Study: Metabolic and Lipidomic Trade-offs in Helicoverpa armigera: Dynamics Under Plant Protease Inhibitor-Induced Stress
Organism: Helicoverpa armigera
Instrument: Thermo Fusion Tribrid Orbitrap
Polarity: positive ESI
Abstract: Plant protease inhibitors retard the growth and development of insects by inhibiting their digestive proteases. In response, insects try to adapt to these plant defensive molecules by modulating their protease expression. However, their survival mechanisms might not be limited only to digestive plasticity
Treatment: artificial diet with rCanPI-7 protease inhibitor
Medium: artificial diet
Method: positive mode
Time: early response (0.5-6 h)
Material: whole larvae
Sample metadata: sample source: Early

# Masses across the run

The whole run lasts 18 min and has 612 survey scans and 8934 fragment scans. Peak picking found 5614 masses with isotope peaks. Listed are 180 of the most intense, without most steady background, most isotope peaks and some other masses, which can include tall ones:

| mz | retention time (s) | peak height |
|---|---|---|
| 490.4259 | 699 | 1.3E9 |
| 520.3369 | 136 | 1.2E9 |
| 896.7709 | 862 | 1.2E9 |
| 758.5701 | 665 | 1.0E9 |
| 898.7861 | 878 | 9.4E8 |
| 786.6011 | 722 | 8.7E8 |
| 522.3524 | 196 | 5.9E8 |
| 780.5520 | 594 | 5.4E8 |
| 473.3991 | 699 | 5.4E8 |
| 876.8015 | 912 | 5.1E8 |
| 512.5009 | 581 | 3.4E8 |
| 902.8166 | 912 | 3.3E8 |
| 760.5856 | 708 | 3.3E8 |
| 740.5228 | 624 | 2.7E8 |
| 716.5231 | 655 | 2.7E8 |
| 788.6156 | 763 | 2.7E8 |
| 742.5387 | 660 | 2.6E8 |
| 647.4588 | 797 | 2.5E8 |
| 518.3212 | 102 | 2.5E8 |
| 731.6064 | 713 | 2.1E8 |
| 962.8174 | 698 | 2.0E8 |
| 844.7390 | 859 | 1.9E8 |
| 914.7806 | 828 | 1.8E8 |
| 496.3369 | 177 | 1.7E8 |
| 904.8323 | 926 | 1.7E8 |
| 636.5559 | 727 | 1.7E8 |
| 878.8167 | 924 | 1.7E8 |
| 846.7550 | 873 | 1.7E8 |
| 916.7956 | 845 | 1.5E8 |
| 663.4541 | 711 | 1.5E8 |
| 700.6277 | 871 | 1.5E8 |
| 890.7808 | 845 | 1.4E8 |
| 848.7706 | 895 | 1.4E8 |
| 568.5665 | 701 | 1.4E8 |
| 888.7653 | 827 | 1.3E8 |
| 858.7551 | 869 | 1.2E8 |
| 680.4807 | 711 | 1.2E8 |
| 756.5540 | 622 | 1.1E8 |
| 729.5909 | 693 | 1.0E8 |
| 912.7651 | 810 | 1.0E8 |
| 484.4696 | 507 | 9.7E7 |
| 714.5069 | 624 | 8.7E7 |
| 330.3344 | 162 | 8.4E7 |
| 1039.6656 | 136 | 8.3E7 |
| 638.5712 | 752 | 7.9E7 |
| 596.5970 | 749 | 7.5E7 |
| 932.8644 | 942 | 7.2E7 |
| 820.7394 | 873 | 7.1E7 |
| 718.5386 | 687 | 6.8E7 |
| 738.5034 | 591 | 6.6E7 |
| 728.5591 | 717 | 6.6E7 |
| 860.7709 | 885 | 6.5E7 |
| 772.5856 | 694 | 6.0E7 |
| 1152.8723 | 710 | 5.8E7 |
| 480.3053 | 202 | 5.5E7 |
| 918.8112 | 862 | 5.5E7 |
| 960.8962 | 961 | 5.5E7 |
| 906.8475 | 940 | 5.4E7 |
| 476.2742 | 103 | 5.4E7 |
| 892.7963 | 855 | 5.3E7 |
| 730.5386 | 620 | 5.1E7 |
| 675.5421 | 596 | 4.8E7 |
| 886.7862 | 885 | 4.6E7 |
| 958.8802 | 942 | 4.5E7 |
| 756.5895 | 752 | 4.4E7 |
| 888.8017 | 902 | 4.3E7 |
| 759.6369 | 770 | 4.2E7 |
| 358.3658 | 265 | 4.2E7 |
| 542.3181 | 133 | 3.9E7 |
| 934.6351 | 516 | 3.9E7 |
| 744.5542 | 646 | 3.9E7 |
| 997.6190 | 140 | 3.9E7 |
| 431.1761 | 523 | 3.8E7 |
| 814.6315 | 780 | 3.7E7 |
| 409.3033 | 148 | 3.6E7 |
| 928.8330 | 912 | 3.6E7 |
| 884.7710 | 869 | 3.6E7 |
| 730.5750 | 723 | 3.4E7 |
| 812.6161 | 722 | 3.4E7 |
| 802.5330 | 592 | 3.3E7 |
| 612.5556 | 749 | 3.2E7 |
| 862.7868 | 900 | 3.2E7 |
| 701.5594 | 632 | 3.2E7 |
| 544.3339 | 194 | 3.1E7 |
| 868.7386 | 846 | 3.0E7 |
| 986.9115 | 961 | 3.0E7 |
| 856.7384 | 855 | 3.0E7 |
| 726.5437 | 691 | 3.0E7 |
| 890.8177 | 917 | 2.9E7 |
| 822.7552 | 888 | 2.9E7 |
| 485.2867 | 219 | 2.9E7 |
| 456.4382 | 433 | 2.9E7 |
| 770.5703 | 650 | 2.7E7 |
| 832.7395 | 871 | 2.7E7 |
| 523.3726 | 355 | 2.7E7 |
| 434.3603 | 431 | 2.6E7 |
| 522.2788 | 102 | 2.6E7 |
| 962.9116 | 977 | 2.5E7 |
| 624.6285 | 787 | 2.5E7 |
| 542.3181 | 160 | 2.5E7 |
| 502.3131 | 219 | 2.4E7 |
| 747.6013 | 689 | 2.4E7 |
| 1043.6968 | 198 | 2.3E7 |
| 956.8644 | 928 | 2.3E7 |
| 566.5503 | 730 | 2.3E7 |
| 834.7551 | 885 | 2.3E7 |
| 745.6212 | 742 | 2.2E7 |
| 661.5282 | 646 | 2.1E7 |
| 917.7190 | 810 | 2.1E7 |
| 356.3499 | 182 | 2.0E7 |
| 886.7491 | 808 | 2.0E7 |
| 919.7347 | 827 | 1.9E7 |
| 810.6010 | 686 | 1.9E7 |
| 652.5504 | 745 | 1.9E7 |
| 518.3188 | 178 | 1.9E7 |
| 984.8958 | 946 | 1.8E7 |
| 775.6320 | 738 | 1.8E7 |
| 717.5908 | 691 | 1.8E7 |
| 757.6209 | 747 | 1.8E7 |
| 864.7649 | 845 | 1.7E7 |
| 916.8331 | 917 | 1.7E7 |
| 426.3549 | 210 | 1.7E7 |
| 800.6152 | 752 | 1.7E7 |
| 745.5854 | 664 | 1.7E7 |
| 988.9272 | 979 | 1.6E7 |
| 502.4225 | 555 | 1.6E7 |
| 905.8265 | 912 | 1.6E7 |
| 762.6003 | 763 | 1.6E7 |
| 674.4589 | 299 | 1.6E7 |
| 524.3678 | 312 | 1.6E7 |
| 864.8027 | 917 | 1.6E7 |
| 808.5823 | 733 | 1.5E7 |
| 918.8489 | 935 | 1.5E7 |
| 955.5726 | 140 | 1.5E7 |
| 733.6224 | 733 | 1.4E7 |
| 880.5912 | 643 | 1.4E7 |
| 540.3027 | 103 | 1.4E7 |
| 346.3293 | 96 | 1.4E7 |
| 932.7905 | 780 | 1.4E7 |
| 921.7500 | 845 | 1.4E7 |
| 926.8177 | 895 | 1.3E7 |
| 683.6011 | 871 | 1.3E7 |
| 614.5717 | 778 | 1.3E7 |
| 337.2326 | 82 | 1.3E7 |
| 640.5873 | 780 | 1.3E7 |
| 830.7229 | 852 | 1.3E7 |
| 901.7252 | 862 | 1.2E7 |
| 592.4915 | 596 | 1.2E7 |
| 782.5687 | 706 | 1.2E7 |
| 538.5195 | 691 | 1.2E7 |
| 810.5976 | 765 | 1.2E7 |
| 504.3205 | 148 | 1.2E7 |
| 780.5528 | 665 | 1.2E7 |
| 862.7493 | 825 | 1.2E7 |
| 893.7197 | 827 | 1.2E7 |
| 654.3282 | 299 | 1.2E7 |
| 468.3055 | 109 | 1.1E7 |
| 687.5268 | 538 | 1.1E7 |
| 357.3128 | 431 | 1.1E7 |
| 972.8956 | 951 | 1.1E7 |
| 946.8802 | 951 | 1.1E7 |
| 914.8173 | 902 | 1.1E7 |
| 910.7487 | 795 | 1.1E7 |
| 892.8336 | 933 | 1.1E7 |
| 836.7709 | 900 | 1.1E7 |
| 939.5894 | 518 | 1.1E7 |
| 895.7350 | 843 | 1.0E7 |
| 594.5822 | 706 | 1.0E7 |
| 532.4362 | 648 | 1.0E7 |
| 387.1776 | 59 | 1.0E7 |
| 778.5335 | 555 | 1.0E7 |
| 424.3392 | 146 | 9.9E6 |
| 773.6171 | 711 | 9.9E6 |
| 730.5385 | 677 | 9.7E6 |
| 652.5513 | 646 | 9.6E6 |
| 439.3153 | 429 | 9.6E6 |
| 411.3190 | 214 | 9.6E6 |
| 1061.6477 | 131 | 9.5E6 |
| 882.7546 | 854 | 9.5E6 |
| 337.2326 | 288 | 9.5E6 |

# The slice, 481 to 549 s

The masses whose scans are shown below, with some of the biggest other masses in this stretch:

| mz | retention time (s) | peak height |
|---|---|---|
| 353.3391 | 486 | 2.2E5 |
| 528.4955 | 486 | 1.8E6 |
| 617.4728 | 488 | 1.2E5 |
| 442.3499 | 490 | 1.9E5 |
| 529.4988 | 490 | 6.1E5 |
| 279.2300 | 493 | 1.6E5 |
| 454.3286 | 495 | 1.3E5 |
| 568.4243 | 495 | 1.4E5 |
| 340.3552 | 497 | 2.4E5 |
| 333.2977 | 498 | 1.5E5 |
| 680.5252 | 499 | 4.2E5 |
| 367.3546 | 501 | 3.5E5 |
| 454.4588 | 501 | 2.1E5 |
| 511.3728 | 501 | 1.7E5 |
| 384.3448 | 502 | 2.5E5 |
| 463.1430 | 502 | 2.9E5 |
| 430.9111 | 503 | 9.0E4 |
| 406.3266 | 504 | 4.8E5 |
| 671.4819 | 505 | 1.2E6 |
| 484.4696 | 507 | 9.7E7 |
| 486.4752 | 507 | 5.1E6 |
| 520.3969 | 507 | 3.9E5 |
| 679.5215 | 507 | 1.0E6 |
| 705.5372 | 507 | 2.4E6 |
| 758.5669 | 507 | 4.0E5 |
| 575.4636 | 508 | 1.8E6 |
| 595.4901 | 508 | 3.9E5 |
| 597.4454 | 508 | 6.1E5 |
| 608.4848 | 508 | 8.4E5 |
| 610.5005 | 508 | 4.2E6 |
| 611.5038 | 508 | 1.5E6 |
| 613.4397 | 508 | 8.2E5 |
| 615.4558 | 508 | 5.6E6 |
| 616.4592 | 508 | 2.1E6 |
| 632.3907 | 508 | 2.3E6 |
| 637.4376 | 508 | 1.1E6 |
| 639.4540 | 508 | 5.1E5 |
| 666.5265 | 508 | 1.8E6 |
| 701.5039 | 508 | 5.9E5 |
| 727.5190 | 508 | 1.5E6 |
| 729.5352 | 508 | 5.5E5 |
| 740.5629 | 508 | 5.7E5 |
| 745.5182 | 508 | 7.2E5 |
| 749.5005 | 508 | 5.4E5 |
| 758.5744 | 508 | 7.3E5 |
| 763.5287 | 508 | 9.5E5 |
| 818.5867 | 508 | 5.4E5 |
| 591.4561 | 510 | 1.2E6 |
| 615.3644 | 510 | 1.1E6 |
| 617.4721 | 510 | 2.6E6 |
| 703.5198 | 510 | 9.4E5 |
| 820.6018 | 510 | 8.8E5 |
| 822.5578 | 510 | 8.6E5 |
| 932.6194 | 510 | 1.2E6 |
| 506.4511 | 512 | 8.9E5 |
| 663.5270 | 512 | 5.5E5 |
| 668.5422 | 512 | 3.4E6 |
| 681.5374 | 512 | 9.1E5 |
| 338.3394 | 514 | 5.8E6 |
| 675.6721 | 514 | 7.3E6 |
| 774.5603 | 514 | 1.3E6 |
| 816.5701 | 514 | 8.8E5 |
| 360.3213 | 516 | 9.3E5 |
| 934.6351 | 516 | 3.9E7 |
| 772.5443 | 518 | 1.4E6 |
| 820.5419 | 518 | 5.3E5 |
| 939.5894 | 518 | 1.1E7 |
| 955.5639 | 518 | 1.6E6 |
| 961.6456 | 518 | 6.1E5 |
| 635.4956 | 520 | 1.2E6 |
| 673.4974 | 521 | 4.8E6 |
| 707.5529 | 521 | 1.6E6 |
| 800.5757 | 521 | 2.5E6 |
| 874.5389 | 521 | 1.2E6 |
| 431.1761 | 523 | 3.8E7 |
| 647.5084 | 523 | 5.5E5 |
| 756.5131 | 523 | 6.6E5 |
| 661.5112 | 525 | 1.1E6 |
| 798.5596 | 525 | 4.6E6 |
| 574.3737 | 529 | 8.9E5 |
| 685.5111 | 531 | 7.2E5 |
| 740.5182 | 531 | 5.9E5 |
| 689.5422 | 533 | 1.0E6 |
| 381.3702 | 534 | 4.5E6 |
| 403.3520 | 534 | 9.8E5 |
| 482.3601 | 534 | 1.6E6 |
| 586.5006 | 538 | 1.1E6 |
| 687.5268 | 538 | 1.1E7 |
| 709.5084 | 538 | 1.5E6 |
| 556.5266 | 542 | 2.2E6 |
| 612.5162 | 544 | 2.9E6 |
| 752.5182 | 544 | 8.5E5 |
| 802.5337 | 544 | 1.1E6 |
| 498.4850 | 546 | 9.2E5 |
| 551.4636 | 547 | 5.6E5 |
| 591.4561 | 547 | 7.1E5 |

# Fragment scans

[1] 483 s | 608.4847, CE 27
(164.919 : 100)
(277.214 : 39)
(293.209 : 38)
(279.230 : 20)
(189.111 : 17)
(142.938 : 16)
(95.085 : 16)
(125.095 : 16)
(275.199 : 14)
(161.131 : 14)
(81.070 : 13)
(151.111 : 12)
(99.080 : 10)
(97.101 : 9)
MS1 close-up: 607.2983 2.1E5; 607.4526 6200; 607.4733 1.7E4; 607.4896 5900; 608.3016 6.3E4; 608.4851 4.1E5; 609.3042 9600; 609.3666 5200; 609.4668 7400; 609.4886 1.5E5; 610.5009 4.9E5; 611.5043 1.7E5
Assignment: Fragments with one fitting formula: 161.131 C12H17+, 97.101 C7H13+, 95.085 C7H11+, 81.070 C6H9+.

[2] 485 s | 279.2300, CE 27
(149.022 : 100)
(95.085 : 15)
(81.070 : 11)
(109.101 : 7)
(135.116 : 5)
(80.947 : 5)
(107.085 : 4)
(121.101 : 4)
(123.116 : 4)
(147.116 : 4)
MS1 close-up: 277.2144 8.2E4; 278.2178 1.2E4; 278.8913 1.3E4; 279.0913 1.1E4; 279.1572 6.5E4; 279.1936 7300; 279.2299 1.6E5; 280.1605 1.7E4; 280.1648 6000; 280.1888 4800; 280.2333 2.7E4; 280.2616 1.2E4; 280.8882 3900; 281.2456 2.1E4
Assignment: Best ion formula, uncertain: C18H31O2+. Much of the strong signal is not assigned to this ion.

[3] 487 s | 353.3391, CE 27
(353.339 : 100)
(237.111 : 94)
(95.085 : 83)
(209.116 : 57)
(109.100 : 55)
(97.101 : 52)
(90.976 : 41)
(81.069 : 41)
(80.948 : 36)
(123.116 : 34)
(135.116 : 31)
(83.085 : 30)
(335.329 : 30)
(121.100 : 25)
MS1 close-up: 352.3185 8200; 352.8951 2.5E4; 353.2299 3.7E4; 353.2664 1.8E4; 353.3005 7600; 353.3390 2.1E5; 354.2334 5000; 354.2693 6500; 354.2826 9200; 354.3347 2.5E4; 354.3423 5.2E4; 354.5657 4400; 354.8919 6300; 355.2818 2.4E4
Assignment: Ion C23H45O2+, likely [M+H]+ of C23H44O2; structure open.
Peaks:
- 81.069: C6H9+
- 83.085: C6H11+
- 95.085: C7H11+
- 97.101: C7H13+
- 109.100: C8H13+
- 121.100: C9H13+
- 123.116: C9H15+
- 135.116: C10H15+
- 335.329: C23H43O+
- 353.339: C23H45O2+ (precursor)
Candidates for C23H44O2 [M+H]+, with the chance of each:
- tricosane-2,21-dione, CCC(=O)CCCCCCCCCCCCCCCCCCC(C)=O: 0.11
- none of these: 0.89

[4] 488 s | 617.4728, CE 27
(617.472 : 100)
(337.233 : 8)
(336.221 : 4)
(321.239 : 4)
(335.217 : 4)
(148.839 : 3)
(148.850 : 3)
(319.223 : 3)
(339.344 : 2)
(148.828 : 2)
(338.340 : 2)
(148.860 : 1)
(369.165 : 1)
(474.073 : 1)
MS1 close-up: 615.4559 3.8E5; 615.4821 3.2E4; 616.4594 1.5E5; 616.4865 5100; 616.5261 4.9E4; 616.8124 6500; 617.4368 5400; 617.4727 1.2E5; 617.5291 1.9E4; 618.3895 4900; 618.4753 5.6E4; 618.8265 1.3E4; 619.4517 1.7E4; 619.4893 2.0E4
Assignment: Best ion formula, uncertain: C36H66NaO6+. Another ion of the same compound would help confirm this.

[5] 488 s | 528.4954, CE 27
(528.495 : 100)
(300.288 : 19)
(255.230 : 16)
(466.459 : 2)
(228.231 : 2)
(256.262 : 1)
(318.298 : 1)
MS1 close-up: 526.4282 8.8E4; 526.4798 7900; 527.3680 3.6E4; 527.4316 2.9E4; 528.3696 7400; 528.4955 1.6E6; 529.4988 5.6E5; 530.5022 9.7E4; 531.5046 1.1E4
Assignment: Best ion formula, uncertain: C32H66NO4+. Class: Fatty Acyls.
Peaks:
- 228.231: C14H30NO+
- 255.230: C16H31O2+
- 256.262: C16H34NO+
- 300.288: C18H38NO2+
- 466.459: C30H60NO2+
- 528.495: C32H66NO4+ (precursor)
Candidates for C32H65NO4 [M+H]+, with the chance of each:
- CCCCCCCCCCCCCC(=O)OCCN(CCCCCCCCCCCC)CCOCCO (in silico): 0.10
- none of these: 0.90

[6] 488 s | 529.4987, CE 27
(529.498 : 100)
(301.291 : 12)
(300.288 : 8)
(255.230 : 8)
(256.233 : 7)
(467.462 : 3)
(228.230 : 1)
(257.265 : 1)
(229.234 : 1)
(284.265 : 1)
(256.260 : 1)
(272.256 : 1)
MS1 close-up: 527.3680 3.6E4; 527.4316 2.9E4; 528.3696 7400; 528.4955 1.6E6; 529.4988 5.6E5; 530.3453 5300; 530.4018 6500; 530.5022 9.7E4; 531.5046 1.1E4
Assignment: Best ion formula, uncertain: C32H66NO4+. What was isolated is the M+1 isotope of that ion.

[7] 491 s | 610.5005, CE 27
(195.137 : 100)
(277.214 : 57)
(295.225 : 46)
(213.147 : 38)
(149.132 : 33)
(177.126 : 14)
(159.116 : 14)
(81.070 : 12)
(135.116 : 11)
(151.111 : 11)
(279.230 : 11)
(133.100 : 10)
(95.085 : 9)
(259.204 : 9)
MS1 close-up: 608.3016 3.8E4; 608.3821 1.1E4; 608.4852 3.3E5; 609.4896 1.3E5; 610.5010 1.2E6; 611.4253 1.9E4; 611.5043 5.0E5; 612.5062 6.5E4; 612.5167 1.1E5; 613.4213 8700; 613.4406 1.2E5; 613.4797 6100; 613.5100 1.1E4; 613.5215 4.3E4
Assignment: Ion C36H68NO6+, likely [M+NH4]+ of C36H64O6; structure open.
Peaks:
- 81.070: C6H9+
- 95.085: C7H11+
- 133.100: C10H13+
- 135.116: C10H15+
- 149.132: C11H17+
- 151.111: C10H15O+
- 159.116: C12H15+
- 177.126: C12H17O+
- 195.137: C12H19O2+
- 213.147: C12H21O3+
- 259.204: C18H27O+
- 277.214: C18H29O2+
- 279.230: C18H31O2+
- 295.225: C18H31O3+

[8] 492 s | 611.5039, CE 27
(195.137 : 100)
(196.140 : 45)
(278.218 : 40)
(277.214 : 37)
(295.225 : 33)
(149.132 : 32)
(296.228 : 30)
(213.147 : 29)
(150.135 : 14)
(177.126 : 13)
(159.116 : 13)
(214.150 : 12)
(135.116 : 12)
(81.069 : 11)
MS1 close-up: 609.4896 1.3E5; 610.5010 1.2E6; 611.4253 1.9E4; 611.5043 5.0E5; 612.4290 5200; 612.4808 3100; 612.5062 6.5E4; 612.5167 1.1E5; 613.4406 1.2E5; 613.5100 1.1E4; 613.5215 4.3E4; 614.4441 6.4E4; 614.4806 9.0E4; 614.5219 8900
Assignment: Best ion formula, uncertain: C36H68NO6+. What was isolated is the M+1 isotope of that ion.

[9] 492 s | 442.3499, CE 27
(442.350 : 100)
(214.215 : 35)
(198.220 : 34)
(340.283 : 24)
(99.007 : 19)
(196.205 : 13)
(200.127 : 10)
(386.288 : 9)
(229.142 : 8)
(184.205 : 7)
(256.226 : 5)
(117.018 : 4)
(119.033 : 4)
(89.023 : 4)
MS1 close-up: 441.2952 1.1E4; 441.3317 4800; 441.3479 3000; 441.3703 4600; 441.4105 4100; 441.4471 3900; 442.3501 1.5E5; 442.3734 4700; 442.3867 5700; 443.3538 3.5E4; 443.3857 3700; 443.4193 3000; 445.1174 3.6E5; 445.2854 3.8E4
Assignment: Best ion formula, uncertain: C25H48NO5+.
Peaks:
- 89.023: C3H5O3+
- 99.007: C4H3O3+
- 117.018: C4H5O4+
- 119.033: C4H7O4+
- 184.205: C12H26N+
- 196.205: C13H26N+
- 198.220: C13H28N+
- 200.127: C10H18NO3+
- 214.215: C13H28NO+
- 229.142: C12H21O4+
- 256.226: C15H30NO2+
- 340.283: C20H38NO3+
- 386.288: C21H40NO5+
- 442.350: C25H48NO5+ (precursor)

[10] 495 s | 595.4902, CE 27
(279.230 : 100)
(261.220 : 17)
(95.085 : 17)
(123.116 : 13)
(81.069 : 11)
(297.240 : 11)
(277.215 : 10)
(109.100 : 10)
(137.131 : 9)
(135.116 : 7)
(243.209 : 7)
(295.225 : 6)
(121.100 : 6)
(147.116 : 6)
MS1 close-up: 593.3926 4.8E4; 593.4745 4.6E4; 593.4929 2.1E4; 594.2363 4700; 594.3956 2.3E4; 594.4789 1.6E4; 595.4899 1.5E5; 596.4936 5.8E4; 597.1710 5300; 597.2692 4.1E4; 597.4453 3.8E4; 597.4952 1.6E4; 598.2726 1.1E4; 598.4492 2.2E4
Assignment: Best ion formula, uncertain: C36H67O6+.
Peaks:
- 81.069: C6H9+
- 95.085: C7H11+
- 109.100: C8H13+
- 121.100: C9H13+
- 123.116: C9H15+
- 135.116: C10H15+
- 137.131: C10H17+
- 147.116: C11H15+
- 243.209: C18H27+
- 261.220: C18H29O+
- 277.215: C18H29O2+
- 279.230: C18H31O2+
- 295.225: C18H31O3+
- 297.240: C18H33O3+

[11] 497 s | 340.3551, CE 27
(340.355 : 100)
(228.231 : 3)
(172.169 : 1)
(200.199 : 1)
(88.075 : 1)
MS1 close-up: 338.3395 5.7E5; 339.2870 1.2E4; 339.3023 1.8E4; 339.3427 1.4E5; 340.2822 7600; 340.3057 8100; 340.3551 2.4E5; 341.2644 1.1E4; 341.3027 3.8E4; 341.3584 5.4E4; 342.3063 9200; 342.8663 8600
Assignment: [M+H]+ of C22H45NO; a weak lead is N-octyltetradecanamide, CCCCCCCCCCCCCC(=O)NCCCCCCCC or something close to it.
Peaks:
- 88.075: C4H10NO+
- 172.169: C10H22NO+
- 200.199: C12H26NO+
- 228.231: C14H30NO+
- 340.355: C22H46NO+ (precursor)
Candidates for C22H45NO [M+H]+, with the chance of each:
- N-octyltetradecanamide, CCCCCCCCCCCCCC(=O)NCCCCCCCC: 0.41
- N-decyldodecanamide, CCCCCCCCCCCC(=O)NCCCCCCCCCC: 0.04
- none of these: 0.55

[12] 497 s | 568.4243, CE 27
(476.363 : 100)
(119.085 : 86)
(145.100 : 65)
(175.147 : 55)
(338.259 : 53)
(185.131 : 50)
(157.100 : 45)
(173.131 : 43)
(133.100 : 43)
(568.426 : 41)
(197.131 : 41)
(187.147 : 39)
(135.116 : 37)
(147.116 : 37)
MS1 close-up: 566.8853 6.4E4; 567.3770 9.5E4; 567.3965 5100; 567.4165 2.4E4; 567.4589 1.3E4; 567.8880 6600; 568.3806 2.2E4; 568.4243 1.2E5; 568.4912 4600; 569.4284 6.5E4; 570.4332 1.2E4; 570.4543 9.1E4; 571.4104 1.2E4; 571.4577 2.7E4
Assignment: Fragments with one fitting formula: 173.131 C13H17+, 157.100 C12H13+, 147.116 C11H15+, 145.100 C11H13+, 135.116 C10H15+, 133.100 C10H13+, 119.085 C9H11+.

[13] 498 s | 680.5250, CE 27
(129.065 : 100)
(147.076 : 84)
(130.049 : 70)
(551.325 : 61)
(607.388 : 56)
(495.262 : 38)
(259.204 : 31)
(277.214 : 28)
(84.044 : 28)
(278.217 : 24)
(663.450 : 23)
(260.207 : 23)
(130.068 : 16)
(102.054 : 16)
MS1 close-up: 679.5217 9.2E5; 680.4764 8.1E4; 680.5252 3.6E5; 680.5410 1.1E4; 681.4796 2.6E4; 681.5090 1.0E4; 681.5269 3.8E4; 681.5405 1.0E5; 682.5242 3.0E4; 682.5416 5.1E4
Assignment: Best ion formula, uncertain: C36H75NO8P+. The call may need more than this one scan. Much of the strong signal is not assigned to this ion.

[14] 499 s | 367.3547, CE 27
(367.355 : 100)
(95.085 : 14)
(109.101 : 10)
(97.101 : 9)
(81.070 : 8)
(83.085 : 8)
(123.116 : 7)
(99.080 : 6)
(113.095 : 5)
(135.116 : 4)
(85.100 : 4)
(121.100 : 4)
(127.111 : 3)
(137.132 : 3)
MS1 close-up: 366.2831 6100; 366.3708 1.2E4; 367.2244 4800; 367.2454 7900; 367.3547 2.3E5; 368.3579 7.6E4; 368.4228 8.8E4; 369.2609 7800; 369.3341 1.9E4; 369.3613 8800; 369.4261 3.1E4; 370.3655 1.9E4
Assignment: Ion C24H47O2+, likely [M+H]+ of C24H46O2; structure open.
Peaks:
- 81.070: C6H9+
- 83.085: C6H11+
- 85.100: C6H13+
- 95.085: C7H11+
- 97.101: C7H13+
- 99.080: C6H11O+
- 109.101: C8H13+
- 113.095: C7H13O+
- 121.100: C9H13+
- 123.116: C9H15+
- 127.111: C8H15O+
- 135.116: C10H15+
- 137.132: C10H17+
- 367.355: C24H47O2+ (precursor)

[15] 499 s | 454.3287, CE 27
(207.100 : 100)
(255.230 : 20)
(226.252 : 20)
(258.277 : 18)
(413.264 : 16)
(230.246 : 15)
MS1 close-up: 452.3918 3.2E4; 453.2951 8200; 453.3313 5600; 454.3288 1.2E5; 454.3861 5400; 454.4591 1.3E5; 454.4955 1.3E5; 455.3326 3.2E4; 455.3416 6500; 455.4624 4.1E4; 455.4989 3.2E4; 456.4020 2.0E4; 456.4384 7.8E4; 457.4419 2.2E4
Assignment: Ranked ion formulas (unconfirmed): C22H49NO6P+, score 0.38; C24H44N3O5+, score 0.36; C29H44NO3+, score 0.23. The spectrum may be mixed.

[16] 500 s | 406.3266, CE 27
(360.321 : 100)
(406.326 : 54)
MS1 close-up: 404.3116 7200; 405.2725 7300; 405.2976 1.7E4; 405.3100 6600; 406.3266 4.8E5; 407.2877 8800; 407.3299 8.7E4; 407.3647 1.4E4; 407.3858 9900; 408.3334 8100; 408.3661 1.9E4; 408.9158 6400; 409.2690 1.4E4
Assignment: Best ion formula, uncertain: C23H45NNaO3+. This scan alone may not settle the call.
Peaks:
- 360.321: C22H43NNaO+
- 406.326: C23H45NNaO3+ (precursor)
Candidates for C23H45NO3 [M+Na]+, with the chance of each:
- Serinolamide A, CCCCCCCCCCCCCC=CCCC(=O)N(C)C(CO)COC: 0.11
- 11-(dodecanoylamino)undecanoic acid, CCCCCCCCCCCC(=O)NCCCCCCCCCCC(=O)O: 0.03
- none of these: 0.86

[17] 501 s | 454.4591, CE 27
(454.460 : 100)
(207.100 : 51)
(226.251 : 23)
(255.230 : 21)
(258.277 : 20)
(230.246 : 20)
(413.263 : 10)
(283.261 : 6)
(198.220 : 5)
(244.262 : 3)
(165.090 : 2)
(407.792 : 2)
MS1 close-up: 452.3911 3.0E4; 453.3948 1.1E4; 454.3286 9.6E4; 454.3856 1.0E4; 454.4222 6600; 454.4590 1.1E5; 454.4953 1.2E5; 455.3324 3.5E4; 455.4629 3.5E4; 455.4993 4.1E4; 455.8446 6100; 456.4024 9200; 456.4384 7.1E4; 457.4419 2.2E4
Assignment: Best ion formula, uncertain: C29H60NO2+. The spectrum may be mixed.
Peaks:
- 198.220: C13H28N+
- 226.251: C15H32N+
- 230.246: C14H32NO+
- 244.262: C15H34NO+
- 255.230: C16H31O2+
- 258.277: C16H36NO+
- 283.261: C18H35O2+
- 454.460: C29H60NO2+ (precursor)

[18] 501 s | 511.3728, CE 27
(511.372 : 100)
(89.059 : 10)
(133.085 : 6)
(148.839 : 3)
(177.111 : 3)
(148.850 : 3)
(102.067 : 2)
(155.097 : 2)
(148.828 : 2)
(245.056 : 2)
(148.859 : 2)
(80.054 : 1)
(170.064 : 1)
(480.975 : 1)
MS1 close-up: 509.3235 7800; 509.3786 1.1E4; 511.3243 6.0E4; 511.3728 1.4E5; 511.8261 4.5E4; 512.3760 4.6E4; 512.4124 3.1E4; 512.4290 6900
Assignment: Ion C31H52NaO4+, likely [M+Na]+ of C31H52O4; structure open. Class: Prenol lipids. Another ion of the same compound would help confirm this.

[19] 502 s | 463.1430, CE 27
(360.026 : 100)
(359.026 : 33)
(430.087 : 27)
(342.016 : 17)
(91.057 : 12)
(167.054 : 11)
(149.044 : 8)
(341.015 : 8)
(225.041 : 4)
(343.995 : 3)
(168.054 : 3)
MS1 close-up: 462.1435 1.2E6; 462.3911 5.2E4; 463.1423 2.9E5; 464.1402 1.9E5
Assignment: Likely siloxane background ion. This scan alone may not settle the call.

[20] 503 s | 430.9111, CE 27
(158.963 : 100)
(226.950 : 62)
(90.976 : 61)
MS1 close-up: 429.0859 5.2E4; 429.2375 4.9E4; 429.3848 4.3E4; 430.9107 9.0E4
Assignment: Likely salt cluster ion.

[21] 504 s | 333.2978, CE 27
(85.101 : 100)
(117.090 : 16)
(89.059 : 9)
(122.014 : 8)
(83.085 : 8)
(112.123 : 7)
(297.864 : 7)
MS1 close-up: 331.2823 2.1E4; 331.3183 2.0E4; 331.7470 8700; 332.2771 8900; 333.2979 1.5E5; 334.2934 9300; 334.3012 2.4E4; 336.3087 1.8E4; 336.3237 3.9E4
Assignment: Ion C19H41O4+, likely [M+H]+ of C19H40O4; structure open.
Peaks:
- 83.085: C6H11+
- 85.101: C6H13+
- 117.090: C6H13O2+
Candidates for C19H40O4 [M+H]+, with the chance of each:
- 1-[1-(1-decoxypropan-2-yloxy)propan-2-yloxy]propan-2-ol, CCCCCCCCCCOCC(C)OCC(C)OCC(C)O: 0.26
- 2-[2-(2-tridecoxyethoxy)ethoxy]ethanol, CCCCCCCCCCCCCOCCOCCOCCO: 0.11
- CC(CO)OCC(C)OCC(C)OC(C)(C)C(C)CC(C)(C)C: 0.03
- none of these: 0.60

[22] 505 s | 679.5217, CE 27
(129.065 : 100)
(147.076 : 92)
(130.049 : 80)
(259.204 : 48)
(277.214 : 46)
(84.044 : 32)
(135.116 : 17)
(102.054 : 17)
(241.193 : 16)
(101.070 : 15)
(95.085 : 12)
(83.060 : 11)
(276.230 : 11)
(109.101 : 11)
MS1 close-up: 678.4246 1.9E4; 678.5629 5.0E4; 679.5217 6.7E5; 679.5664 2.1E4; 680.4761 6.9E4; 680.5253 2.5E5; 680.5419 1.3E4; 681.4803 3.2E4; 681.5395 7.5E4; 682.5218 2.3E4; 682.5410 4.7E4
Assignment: Fragments with one fitting formula: 135.116 C10H15+, 130.049 C5H8NO3+, 109.101 C8H13+, 102.054 C4H8NO2+, 101.070 C4H9N2O+, 95.085 C7H11+, 84.044 C4H6NO+, 83.060 C4H7N2+. Often a marker: 84.044 (glutamate or glutamine fragment); isomers are possible.

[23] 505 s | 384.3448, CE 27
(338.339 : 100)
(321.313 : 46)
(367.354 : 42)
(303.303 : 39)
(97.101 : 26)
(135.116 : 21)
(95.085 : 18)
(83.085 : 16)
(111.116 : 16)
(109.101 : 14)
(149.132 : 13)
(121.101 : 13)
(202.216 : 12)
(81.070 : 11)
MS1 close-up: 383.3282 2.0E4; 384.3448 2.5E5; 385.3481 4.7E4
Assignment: Ion C23H46NO3+, likely [M+H]+ of C23H45NO3; structure open. This scan alone may not settle the call.
Peaks:
- 81.070: C6H9+
- 83.085: C6H11+
- 95.085: C7H11+
- 97.101: C7H13+
- 109.101: C8H13+
- 111.116: C8H15+
- 121.101: C9H13+
- 135.116: C10H15+
- 149.132: C11H17+
- 202.216: C12H28NO+
- 303.303: C22H39+
- 321.313: C22H41O+
- 338.339: C22H44NO+

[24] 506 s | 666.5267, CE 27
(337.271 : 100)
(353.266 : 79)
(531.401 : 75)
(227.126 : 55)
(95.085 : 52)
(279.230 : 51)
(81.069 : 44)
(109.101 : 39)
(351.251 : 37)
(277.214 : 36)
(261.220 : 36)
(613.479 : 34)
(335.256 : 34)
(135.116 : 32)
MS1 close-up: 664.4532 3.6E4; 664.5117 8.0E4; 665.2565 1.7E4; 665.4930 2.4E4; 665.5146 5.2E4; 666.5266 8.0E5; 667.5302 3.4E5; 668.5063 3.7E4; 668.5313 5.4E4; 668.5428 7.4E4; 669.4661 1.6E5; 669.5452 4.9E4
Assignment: Best ion formula, uncertain: C39H72NO7+.
Peaks:
- 81.069: C6H9+
- 95.085: C7H11+
- 109.101: C8H13+
- 135.116: C10H15+
- 227.126: C12H19O4+
- 261.220: C18H29O+
- 277.214: C18H29O2+
- 279.230: C18H31O2+
- 335.256: C21H35O3+
- 337.271: C21H37O3+
- 351.251: C21H35O4+
- 353.266: C21H37O4+
- 613.479: C39H65O5+

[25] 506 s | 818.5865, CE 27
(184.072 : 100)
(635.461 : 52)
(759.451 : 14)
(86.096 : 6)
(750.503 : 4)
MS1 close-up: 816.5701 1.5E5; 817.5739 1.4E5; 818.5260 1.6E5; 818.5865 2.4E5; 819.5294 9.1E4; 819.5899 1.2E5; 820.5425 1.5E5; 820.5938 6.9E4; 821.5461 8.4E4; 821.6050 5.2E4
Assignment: Probably PC 36:2;O2, C44H84NO10P, as [M+H]+. This scan alone may not settle the call.
Peaks:
- 86.096: C5H12N+
- 184.072: C5H15NO4P+
- 635.461: C34H68O8P+

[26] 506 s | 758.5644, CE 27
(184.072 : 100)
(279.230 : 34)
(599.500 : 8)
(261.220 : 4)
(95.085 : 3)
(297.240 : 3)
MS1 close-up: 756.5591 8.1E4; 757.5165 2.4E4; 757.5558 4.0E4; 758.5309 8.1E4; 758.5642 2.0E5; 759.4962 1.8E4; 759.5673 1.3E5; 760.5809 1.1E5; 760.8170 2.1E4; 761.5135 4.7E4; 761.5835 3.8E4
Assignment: Ion C42H81NO8P+, likely [M+H]+ of C42H80NO8P; structure open. Class: Glycerophospholipids.
Peaks:
- 184.072: C5H15NO4P+
- 279.230: C18H31O2+
- 599.500: C39H67O4+

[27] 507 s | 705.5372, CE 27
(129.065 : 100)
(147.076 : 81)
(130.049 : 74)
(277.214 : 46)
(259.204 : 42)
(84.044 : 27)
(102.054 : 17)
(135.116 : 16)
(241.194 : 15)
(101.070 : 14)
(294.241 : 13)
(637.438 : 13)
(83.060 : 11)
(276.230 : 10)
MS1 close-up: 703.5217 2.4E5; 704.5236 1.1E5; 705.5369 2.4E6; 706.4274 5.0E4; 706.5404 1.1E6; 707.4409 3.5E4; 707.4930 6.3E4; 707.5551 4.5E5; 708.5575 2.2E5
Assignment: Fragments with one fitting formula: 135.116 C10H15+, 130.049 C5H8NO3+, 102.054 C4H8NO2+, 101.070 C4H9N2O+, 84.044 C4H6NO+, 83.060 C4H7N2+. Often a marker: 84.044 (glutamate or glutamine fragment); isomers are possible.

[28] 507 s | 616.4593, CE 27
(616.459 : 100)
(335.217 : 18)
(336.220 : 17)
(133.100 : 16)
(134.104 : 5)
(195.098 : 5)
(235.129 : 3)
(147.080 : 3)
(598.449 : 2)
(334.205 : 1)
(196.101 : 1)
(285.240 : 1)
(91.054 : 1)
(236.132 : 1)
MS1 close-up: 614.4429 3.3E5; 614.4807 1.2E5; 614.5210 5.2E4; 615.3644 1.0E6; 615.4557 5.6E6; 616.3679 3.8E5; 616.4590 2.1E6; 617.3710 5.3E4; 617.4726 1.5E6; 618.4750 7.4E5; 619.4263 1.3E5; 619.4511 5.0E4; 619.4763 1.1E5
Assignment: Best ion formula, uncertain: C36H64NaO6+. What was isolated is the M+1 isotope of that ion.

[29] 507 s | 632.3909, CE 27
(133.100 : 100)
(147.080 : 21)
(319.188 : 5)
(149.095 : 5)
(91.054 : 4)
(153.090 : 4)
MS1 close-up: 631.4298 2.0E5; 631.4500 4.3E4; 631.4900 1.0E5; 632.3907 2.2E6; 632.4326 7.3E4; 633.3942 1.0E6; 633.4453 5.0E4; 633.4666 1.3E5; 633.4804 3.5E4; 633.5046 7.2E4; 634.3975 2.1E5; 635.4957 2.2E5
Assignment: Fragments with one fitting formula: 133.100 C10H13+. Ranked ion formulas (unconfirmed): C34H54N3O8+, score 0.32; C32H59NO9P+, score 0.31.

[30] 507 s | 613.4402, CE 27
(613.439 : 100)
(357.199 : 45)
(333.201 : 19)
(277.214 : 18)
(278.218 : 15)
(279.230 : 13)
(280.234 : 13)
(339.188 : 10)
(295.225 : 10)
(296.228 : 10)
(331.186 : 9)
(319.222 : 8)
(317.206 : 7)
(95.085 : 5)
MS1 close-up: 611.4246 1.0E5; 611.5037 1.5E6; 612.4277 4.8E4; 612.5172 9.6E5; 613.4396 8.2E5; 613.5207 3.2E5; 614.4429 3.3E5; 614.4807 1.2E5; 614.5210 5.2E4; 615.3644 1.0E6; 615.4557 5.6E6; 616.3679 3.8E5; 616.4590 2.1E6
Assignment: Fragments with one fitting formula: 95.085 C7H11+.

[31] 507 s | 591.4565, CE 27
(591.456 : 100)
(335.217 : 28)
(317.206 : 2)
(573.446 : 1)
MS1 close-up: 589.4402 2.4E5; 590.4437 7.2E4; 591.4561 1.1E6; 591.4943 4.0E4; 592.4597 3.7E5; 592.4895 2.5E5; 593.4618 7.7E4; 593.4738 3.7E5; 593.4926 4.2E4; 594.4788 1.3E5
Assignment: Ion formula C34H64NaO6+; adduct and structure open. This scan alone may not settle the call.
Peaks:
- 317.206: C18H30NaO3+
- 335.217: C18H32NaO4+
- 591.456: C34H64NaO6+ (precursor)

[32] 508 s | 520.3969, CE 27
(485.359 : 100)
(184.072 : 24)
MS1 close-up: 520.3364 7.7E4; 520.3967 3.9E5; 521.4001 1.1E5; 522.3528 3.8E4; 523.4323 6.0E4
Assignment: Losses from the precursor: H2O + NH3 to 485.359. Ranked ion formulas (unconfirmed): C31H54NO5+, score 0.21.

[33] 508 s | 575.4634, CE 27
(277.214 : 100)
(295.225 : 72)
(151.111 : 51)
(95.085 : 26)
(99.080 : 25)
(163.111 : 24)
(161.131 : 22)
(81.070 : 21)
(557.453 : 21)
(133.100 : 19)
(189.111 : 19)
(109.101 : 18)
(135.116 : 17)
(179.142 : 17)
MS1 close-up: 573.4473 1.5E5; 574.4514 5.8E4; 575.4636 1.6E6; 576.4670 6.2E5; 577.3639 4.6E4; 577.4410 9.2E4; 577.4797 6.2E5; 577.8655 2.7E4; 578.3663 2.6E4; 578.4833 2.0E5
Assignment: This mass peaks at the same time as that of scan 7, and together they fit one molecule, C36H64O6, as [M+NH4]+ there and [M+H-H2O]+ here. That would make the ion C36H63O5+.
Peaks:
- 81.070: C6H9+
- 95.085: C7H11+
- 99.080: C6H11O+
- 109.101: C8H13+
- 133.100: C10H13+
- 135.116: C10H15+
- 151.111: C10H15O+
- 161.131: C12H17+
- 163.111: C11H15O+
- 179.142: C12H19O+
- 189.111: C9H17O4+
- 277.214: C18H29O2+
- 295.225: C18H31O3+
- 557.453: C36H61O4+

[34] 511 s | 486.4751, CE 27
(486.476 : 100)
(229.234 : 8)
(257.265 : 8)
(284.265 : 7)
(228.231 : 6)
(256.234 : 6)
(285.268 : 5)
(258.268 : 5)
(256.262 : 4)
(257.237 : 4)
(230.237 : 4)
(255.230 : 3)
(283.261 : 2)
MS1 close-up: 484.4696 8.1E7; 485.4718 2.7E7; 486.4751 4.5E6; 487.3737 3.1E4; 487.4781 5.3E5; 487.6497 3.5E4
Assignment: Best ion formula, uncertain: C30H62NO3+. What was isolated is the M+2 isotope of that ion.

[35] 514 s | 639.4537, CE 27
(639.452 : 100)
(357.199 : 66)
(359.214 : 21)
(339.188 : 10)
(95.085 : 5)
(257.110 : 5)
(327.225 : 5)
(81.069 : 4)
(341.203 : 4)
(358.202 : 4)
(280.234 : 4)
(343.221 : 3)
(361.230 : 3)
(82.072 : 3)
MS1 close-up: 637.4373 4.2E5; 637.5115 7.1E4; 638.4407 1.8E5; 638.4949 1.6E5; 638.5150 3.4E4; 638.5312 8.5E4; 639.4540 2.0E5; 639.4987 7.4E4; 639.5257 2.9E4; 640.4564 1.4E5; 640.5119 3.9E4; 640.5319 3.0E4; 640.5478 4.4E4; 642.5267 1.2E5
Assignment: This mass peaks at the same time as that of scan 10, and together they fit one molecule, C36H66O6, as [M+H]+ there and [M+2Na-H]+ here. From this scan alone: Fragments with one fitting formula: 95.085 C7H11+, 81.069 C6H9+.

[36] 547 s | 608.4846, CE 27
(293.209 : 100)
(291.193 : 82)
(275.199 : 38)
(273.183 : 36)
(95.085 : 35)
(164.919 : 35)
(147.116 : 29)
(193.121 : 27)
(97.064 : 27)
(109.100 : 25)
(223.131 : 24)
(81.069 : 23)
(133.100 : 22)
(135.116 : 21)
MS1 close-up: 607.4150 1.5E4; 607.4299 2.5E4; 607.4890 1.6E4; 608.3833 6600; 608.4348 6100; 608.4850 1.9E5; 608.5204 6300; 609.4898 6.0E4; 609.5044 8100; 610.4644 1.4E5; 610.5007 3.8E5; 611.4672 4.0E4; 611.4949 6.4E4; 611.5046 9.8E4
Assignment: Best ion formula, uncertain: C34H67NNaO6+. Another ion of the same compound would help confirm this.
Peaks:
- 81.069: C6H9+
- 95.085: C7H11+
- 97.064: C6H9O+
- 109.100: C8H13+
- 133.100: C10H13+
- 135.116: C10H15+
- 147.116: C11H15+
- 193.121: C12H17O2+
- 223.131: C13H19O3+

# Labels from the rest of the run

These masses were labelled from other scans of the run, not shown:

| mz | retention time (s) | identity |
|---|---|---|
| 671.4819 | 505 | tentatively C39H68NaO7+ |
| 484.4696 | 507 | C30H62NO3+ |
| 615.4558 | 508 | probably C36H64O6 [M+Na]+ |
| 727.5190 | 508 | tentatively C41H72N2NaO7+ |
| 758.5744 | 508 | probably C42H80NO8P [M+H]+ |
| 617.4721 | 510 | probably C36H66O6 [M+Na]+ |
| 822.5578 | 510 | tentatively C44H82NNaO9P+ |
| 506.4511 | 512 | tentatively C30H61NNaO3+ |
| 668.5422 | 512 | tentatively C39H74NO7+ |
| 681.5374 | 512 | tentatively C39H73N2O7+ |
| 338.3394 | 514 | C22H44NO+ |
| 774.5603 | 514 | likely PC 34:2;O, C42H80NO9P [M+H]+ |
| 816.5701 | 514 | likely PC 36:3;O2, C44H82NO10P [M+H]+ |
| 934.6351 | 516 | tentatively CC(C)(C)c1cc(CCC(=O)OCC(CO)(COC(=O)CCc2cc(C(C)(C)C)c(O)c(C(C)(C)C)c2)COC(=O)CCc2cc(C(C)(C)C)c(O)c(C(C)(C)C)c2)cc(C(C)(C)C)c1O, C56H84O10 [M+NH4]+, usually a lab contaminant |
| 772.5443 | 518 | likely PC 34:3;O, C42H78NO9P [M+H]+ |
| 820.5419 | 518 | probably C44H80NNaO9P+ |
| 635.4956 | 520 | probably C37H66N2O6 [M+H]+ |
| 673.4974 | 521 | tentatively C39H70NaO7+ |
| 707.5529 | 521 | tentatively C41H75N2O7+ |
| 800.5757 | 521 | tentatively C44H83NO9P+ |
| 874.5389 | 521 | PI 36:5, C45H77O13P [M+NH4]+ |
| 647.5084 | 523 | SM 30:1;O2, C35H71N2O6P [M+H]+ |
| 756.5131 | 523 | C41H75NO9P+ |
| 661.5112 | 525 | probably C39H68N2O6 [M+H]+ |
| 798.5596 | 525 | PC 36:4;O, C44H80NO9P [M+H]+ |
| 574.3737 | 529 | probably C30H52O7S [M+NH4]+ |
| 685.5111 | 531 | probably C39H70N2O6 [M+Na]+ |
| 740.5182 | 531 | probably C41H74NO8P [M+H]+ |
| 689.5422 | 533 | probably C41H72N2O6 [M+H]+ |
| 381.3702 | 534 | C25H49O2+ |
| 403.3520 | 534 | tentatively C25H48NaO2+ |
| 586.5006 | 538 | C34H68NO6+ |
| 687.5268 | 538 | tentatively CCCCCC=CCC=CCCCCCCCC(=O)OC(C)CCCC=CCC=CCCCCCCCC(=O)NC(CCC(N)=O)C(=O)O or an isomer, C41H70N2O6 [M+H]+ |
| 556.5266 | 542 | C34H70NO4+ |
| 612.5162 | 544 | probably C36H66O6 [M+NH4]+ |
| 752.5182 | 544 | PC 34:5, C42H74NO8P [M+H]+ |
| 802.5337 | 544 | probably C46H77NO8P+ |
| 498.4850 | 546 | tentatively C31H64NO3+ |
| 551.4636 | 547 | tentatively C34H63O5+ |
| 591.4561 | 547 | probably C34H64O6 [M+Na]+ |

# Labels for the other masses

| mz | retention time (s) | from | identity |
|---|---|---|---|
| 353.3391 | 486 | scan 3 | probably C23H44O2 [M+H]+ |
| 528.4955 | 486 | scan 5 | tentatively C32H66NO4+ |
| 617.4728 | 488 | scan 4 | tentatively C36H66NaO6+ |
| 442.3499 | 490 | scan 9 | tentatively C25H48NO5+ |
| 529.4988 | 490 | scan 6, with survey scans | probably an isotope peak of 528.4955 |
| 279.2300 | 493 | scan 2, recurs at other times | tentatively C18H31O2+ (the spectrum may be mixed) (perhaps background, or a peak's tail) |
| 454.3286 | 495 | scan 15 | unassigned |
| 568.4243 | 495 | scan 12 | unassigned |
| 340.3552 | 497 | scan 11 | tentatively N-octyltetradecanamide or an isomer, C22H45NO [M+H]+, usually a lab contaminant |
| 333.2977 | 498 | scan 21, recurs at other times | probably C19H40O4 [M+H]+ (perhaps background, or a peak's tail) |
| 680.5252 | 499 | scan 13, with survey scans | probably an isotope peak of 679.5215, and not the ion that its scan alone suggests |
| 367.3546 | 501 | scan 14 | probably C24H46O2 [M+H]+ |
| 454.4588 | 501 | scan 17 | tentatively C29H60NO2+ (the spectrum may be mixed) |
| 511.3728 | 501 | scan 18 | probably C31H52O4 [M+Na]+ |
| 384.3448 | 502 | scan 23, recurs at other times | probably C23H45NO3 [M+H]+ (perhaps background, or a peak's tail) |
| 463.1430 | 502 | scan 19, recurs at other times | probably a siloxane background ion (perhaps background, or a peak's tail) |
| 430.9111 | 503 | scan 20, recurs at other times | probably a salt cluster ion (perhaps background, or a peak's tail) |
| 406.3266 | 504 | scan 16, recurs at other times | tentatively C23H45NNaO3+ (perhaps background, or a peak's tail) |
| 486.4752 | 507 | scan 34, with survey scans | probably an isotope peak of 484.4696 |
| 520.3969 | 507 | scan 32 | unassigned |
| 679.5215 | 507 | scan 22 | unassigned |
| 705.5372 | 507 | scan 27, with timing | probably [M+H]+ of the molecule that gives 727.5190 (tentatively C41H72N2O7) |
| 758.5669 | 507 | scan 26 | probably C42H80NO8P [M+H]+ |
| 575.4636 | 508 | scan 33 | tentatively C36H63O5+ |
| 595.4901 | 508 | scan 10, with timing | probably [M+H]+ of the molecule that gives 617.4721 (C36H66O6) |
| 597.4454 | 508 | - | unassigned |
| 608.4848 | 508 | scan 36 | tentatively C34H67NNaO6+ |
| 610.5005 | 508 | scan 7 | probably C36H64O6 [M+NH4]+ |
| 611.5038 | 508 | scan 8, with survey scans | probably an isotope peak of 610.5005 |
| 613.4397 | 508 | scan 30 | unassigned |
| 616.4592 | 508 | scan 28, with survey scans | probably an isotope peak of 615.4558 |
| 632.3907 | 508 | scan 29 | unassigned |
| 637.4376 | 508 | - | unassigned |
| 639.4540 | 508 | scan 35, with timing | probably [M+2Na-H]+ of the molecule that gives 617.4721 (C36H66O6) |
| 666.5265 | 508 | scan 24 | tentatively C39H72NO7+ |
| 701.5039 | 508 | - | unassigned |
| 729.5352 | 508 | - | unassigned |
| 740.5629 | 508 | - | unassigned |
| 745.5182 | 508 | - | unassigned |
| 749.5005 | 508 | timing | probably [M+2Na-H]+ of the molecule that gives 727.5190 (tentatively C41H72N2O7) |
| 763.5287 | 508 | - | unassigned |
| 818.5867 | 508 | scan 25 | likely PC 36:2;O2, C44H84NO10P [M+H]+ |
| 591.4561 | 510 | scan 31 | probably C34H64NaO6+ |
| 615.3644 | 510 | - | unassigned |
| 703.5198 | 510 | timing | probably [M+Na]+ of the molecule that gives 681.5374 (tentatively C39H72N2O7) |
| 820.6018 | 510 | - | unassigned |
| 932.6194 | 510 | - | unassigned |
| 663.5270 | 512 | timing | probably [M+H-H2O]+ of the molecule that gives 681.5374 (tentatively C39H72N2O7) |
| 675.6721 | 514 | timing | probably [2M+H]+ of the molecule that gives 338.3394 (C22H43NO) |
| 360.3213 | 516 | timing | probably [M+Na]+ of the molecule that gives 338.3394 (C22H43NO) |
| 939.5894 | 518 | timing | probably [M+Na]+ of the molecule that gives 934.6351 (C56H84O10), usually a lab contaminant |
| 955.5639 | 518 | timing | probably [M+K]+ of the molecule that gives 934.6351 (C56H84O10), usually a lab contaminant |
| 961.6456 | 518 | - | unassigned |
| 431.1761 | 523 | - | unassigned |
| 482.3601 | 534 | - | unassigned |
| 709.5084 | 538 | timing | probably [M+Na]+ of the molecule that gives 687.5268 (C41H70N2O6) |

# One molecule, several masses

- At 508 s, 3 masses probably come from one molecule, C41H72N2O7: 727.5190 [M+Na]+, 705.5372 [M+H]+ and 749.5005 [M+2Na-H]+.
- At 510 s, 3 masses probably come from one molecule, C36H66O6: 617.4721 [M+Na]+, 595.4901 [M+H]+ and 639.4540 [M+2Na-H]+.
- At 512 s, 3 masses probably come from one molecule, C39H72N2O7: 681.5374 [M+H]+, 703.5198 [M+Na]+ and 663.5270 [M+H-H2O]+.
- At 514 s, 3 masses probably come from one molecule, C22H43NO: 338.3394 [M+H]+, 360.3213 [M+Na]+ and 675.6721 [2M+H]+.
- At 516 s, 3 masses probably come from one molecule, tentatively CC(C)(C)c1cc(CCC(=O)OCC(CO)(COC(=O)CCc2cc(C(C)(C)C)c(O)c(C(C)(C)C)c2)COC(=O)CCc2cc(C(C)(C)C)c(O)c(C(C)(C)C)c2)cc(C(C)(C)C)c1O (C56H84O10), usually a lab contaminant: 934.6351 [M+NH4]+, 939.5894 [M+Na]+ and 955.5639 [M+K]+.
- At 538 s, 2 masses probably come from one molecule, tentatively CCCCCC=CCC=CCCCCCCCC(=O)OC(C)CCCC=CCC=CCCCCCCCC(=O)NC(CCC(N)=O)C(=O)O or an isomer (C41H70N2O6): 687.5268 [M+H]+ and 709.5084 [M+Na]+.